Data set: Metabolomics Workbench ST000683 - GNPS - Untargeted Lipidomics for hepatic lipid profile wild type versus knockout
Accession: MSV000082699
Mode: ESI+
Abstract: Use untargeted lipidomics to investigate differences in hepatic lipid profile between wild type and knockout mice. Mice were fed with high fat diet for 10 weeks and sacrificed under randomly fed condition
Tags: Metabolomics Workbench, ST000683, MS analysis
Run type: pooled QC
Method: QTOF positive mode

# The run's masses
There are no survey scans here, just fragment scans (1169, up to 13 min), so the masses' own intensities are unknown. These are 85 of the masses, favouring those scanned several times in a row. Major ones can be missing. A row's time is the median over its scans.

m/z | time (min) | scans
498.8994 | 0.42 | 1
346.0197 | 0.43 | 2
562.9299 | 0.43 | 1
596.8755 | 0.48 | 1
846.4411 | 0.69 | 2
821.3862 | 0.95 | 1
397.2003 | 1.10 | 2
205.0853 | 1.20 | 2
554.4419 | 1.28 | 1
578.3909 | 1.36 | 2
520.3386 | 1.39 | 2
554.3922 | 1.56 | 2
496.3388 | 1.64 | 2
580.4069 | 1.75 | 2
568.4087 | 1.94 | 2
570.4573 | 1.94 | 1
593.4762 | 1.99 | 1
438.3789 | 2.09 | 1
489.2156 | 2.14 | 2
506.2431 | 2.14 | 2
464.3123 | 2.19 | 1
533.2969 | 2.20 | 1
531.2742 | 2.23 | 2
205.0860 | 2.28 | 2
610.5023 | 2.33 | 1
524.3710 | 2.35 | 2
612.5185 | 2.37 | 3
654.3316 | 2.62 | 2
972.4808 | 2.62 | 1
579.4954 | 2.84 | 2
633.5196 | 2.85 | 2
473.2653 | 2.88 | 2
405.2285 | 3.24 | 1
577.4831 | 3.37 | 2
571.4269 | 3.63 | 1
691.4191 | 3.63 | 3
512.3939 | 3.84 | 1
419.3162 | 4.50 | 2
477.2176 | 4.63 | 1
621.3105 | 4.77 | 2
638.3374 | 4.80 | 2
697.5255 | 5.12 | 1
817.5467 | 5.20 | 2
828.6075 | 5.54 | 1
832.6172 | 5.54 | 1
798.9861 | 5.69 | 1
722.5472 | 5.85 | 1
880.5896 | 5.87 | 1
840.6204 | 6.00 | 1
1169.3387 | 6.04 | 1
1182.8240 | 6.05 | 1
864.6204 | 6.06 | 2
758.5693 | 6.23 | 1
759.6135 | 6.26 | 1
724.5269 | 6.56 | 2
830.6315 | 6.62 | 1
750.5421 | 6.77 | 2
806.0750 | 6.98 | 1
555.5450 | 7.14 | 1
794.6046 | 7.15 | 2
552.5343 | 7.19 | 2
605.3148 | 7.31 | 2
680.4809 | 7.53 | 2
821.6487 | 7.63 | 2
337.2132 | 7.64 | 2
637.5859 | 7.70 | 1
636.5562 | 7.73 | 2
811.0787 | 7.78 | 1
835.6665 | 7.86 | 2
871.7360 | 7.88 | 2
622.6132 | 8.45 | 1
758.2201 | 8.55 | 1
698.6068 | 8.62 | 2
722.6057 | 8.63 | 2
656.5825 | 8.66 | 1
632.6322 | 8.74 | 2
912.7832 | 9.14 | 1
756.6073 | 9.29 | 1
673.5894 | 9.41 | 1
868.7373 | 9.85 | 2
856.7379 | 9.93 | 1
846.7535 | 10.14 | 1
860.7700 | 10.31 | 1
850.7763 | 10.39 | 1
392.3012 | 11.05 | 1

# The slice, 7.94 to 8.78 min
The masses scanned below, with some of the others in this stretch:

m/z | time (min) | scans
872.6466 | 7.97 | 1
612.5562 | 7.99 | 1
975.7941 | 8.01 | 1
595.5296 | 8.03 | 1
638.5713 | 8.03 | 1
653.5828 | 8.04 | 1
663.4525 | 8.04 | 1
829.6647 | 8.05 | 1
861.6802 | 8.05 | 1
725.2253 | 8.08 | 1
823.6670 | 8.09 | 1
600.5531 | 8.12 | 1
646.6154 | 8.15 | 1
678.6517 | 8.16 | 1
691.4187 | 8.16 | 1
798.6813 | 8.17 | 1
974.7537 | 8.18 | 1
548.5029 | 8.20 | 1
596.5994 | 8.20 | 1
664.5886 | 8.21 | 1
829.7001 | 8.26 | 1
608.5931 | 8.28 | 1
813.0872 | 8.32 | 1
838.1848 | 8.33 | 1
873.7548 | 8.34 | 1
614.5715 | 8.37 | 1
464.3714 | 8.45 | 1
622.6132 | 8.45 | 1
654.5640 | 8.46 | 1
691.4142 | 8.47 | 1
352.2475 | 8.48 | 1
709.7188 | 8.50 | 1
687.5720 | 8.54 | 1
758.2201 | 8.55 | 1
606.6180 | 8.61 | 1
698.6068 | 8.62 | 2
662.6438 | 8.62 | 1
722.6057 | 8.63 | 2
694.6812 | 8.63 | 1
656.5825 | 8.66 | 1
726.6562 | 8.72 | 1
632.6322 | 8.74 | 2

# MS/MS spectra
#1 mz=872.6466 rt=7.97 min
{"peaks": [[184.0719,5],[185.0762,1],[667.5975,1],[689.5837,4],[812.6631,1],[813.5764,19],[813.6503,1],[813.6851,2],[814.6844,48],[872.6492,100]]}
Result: The ion is C50H92NNaO7P+.

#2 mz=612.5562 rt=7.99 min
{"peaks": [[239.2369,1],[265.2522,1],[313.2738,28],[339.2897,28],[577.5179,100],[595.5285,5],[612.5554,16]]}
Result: DG 16:0_18:1, C37H70O5, [M+NH4]+; diacylglycerol by its class-specific fragments.
Assigned peaks: 313.2738 C19H37O3+ | 339.2897 C21H39O3+ | 577.5179 C37H69O4+ (H2O + NH3 lost) | 595.5285 C37H71O5+ (NH3 lost) | 612.5554 C37H74NO5+ (precursor)

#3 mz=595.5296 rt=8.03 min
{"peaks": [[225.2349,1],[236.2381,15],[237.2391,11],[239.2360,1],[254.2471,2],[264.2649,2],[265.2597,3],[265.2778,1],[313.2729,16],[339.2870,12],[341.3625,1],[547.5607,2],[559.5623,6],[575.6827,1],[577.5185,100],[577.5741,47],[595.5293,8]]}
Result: Comes out with scan 2, and together they fit one molecule, C37H70O5, as [M+NH4]+ there and [M+H]+ here. So this ion is probably C37H71O5+.
Assigned peaks: 313.2729 C19H37O3+ | 577.5185 C37H69O4+ (H2O lost) | 595.5293 C37H71O5+ (precursor)

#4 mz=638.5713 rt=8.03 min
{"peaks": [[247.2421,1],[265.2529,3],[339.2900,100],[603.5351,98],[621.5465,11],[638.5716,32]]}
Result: Level 3: DG 18:1_18:1 | C39H72O5 | [M+NH4]+.
Assigned peaks: 339.2900 C21H39O3+ | 603.5351 C39H71O4+ (H2O + NH3 lost) | 621.5465 C39H73O5+ (NH3 lost) | 638.5716 C39H76NO5+ (precursor)

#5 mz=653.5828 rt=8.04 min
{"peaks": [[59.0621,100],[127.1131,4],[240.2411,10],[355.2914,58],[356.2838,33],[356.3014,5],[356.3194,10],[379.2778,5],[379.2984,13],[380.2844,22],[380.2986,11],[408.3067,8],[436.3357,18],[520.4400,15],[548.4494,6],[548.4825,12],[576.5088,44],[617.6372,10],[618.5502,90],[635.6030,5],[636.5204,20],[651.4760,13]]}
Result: Best ion formula, uncertain: C39H77N2O5+. This ion alone may not settle the call.

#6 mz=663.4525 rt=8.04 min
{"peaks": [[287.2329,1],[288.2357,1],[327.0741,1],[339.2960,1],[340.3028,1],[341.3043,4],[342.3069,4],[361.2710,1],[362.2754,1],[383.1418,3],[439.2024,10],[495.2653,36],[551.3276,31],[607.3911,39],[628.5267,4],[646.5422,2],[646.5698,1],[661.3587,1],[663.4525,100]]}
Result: [M+H]+ of Tris(2,4-di-tert-butylphenyl)phosphate (C42H63O4P); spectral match. CC(C)(C)c1ccc(OP(=O)(Oc2ccc(C(C)(C)C)cc2C(C)(C)C)Oc2ccc(C(C)(C)C)cc2C(C)(C)C)c(C(C)(C)C)c1.
Assigned peaks: 383.1418 C22H24O4P+ | 439.2024 C26H32O4P+ | 495.2653 C30H40O4P+ | 551.3276 C34H48O4P+ | 607.3911 C38H56O4P+ (C4H8 lost) | 663.4525 C42H64O4P+ (precursor)

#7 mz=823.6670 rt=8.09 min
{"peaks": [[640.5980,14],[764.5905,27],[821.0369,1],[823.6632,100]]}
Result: Ion C46H93N2NaO6P+, likely [M+Na]+ of C46H93N2O6P; structure open. (p = 0.99).
Assigned peaks: 640.5980 C41H79NNaO2+ | 764.5905 C43H84NNaO6P+ (C3H9N lost) | 823.6632 C46H93N2NaO6P+ (precursor)

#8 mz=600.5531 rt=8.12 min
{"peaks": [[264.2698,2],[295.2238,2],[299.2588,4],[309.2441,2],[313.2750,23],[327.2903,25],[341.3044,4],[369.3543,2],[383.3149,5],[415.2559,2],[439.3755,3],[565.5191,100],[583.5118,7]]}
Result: DG 16:0_17:0, C36H70O5, [M+NH4]+; diacylglycerol by its class-specific fragments. The spectrum gives chain length, not branching or attachment site.
Assigned peaks: 299.2588 C18H35O3+ | 313.2750 C19H37O3+ | 327.2903 C20H39O3+ | 341.3044 C21H41O3+ | 565.5191 C36H69O4+ (H2O + NH3 lost)

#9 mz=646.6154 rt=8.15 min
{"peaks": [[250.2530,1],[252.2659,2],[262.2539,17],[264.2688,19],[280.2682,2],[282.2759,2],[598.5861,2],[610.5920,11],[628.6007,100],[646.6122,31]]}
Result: Ion C42H80NO3+, likely [M+H]+ of C42H79NO3; structure open. (p = 0.99).
Assigned peaks: 262.2539 C18H32N+ | 264.2688 C18H34N+ | 610.5920 C42H76NO+ (2 H2O lost) | 628.6007 C42H78NO2+ (H2O lost) | 646.6122 C42H80NO3+ (precursor)

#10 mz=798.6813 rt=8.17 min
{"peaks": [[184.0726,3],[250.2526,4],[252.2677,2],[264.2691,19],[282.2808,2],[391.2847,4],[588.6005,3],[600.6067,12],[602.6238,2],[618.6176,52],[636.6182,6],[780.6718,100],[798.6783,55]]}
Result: Ion C47H92NO8+, likely [M+H]+ of C47H91NO8; structure open. (p = 1.00). Likely class: Sphingolipids.
Assigned peaks: 250.2526 C17H32N+ | 264.2691 C18H34N+ | 391.2847 C24H39O4+ | 600.6067 C41H78NO+ | 618.6176 C41H80NO2+ | 780.6718 C47H90NO7+ (H2O lost) | 798.6783 C47H92NO8+ (precursor)

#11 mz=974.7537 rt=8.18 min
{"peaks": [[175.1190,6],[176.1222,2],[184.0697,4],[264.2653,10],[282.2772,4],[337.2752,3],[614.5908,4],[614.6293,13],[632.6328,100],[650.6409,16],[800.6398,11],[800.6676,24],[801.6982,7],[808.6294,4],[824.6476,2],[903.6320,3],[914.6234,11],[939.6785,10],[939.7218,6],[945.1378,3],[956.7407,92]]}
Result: Ion C54H104NO13+, likely [M+H]+ of C54H103NO13; structure open. (p = 0.96). Likely class: Sphingolipids.
Assigned peaks: 632.6328 C42H82NO2+ | 650.6409 C42H84NO3+ | 801.6982 C51H93O6+ | 956.7407 C54H102NO12+ (H2O lost)

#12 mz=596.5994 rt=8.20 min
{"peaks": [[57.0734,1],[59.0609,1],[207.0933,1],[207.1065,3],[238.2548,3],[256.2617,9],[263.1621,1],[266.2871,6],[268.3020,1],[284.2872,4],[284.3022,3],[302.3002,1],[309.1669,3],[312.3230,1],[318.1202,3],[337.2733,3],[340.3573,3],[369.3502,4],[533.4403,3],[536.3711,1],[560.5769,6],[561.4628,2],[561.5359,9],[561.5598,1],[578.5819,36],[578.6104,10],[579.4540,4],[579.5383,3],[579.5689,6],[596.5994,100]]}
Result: Best ion formula, uncertain: C38H78NO3+.

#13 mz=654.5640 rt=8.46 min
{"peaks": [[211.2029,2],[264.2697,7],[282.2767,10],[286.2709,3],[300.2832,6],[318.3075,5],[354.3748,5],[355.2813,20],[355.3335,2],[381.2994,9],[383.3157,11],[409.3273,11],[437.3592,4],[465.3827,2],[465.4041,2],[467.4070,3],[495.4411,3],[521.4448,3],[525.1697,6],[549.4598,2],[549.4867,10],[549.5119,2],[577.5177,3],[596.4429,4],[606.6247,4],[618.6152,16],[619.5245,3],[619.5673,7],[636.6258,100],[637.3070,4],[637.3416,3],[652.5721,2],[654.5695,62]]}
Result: Best ion formula, uncertain: C39H76NO6+. A better scan would help confirm this.

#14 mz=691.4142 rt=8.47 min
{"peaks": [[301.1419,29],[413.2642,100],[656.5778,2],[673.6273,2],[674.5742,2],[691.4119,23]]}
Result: Ion C40H60NaO8+, likely [M+Na]+ of C40H60O8; structure open. (p = 0.75).
Assigned peaks: 413.2642 C24H38NaO4+ | 691.4119 C40H60NaO8+ (precursor)

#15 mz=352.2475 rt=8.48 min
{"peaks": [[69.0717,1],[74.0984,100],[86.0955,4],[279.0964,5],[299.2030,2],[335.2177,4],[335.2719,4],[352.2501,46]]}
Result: The ion is C20H34NO4+. A better scan would help confirm this.

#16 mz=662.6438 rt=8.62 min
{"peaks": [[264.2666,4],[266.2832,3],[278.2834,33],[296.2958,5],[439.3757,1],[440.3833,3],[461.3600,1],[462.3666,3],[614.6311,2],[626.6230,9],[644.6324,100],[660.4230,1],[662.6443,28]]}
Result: Tentatively the lipid Cer 43:2;O2 (C43H83NO3, [M+H]+). (p = 0.59).
Assigned peaks: 278.2834 C19H36N+ | 296.2958 C19H38NO+ | 626.6230 C43H80NO+ (2 H2O lost) | 644.6324 C43H82NO2+ (H2O lost) | 662.6443 C43H84NO3+ (precursor)

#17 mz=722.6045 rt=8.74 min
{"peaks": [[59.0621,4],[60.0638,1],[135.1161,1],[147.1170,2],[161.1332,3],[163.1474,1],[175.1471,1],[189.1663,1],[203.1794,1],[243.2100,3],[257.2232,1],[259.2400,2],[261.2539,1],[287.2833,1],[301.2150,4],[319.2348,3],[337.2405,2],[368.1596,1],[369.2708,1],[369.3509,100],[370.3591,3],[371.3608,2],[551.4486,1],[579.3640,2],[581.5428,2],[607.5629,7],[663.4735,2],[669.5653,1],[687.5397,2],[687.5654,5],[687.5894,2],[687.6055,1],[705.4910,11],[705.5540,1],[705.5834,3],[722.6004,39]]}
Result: Probably CE 20:4;O2, C47H76O4, as [M+NH4]+. (p = 0.85).
Assigned peaks: 369.3509 C27H45+ | 607.5629 C39H75O4+ | 722.6004 C47H80NO4+ (precursor)

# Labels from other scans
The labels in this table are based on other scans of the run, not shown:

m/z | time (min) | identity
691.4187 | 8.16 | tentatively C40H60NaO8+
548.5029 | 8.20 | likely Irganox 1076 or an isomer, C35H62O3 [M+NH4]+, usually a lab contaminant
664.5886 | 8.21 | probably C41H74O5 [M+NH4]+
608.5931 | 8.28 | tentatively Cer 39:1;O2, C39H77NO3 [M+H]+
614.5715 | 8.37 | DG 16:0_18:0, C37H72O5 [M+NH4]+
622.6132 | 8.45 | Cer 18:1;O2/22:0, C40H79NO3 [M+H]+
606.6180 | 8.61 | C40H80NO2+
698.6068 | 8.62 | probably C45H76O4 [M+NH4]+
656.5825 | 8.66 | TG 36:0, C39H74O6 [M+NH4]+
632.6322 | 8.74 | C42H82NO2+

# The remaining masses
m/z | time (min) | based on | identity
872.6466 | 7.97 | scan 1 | probably C50H92NNaO7P+
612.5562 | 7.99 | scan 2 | DG 16:0_18:1, C37H70O5 [M+NH4]+
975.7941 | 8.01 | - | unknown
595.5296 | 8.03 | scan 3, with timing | probably [M+H]+ of the molecule that gives 612.5562 (DG 16:0_18:1)
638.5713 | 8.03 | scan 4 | DG 18:1_18:1, C39H72O5 [M+NH4]+
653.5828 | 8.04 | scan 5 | tentatively C39H77N2O5+
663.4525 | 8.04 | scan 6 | putatively Tris(2,4-di-tert-butylphenyl)phosphate, C42H63O4P [M+H]+, usually a lab contaminant
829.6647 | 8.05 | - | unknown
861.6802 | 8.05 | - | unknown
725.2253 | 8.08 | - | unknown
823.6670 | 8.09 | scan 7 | probably C46H93N2O6P [M+Na]+
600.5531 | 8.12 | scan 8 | DG 16:0_17:0, C36H70O5 [M+NH4]+
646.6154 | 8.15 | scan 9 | probably C42H79NO3 [M+H]+
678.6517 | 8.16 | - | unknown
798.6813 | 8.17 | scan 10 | probably C47H91NO8 [M+H]+
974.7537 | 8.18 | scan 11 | probably C54H103NO13 [M+H]+
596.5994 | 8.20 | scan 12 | tentatively C38H78NO3+
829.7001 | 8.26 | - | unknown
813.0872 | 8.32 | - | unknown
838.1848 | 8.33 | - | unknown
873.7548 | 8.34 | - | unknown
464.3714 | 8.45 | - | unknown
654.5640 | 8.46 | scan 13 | tentatively C39H76NO6+
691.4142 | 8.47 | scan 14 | probably C40H60O8 [M+Na]+
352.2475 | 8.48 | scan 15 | probably C20H34NO4+
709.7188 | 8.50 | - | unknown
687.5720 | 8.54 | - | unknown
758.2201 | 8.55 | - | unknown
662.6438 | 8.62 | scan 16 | tentatively Cer 43:2;O2, C43H83NO3 [M+H]+
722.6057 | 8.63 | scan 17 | likely CE 20:4;O2, C47H76O4 [M+NH4]+
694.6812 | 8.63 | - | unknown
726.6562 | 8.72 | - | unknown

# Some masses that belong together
- At 7.99 min, 2 masses probably come from one molecule, DG 16:0_18:1 (C37H70O5): 612.5562 [M+NH4]+ and 595.5296 [M+H]+.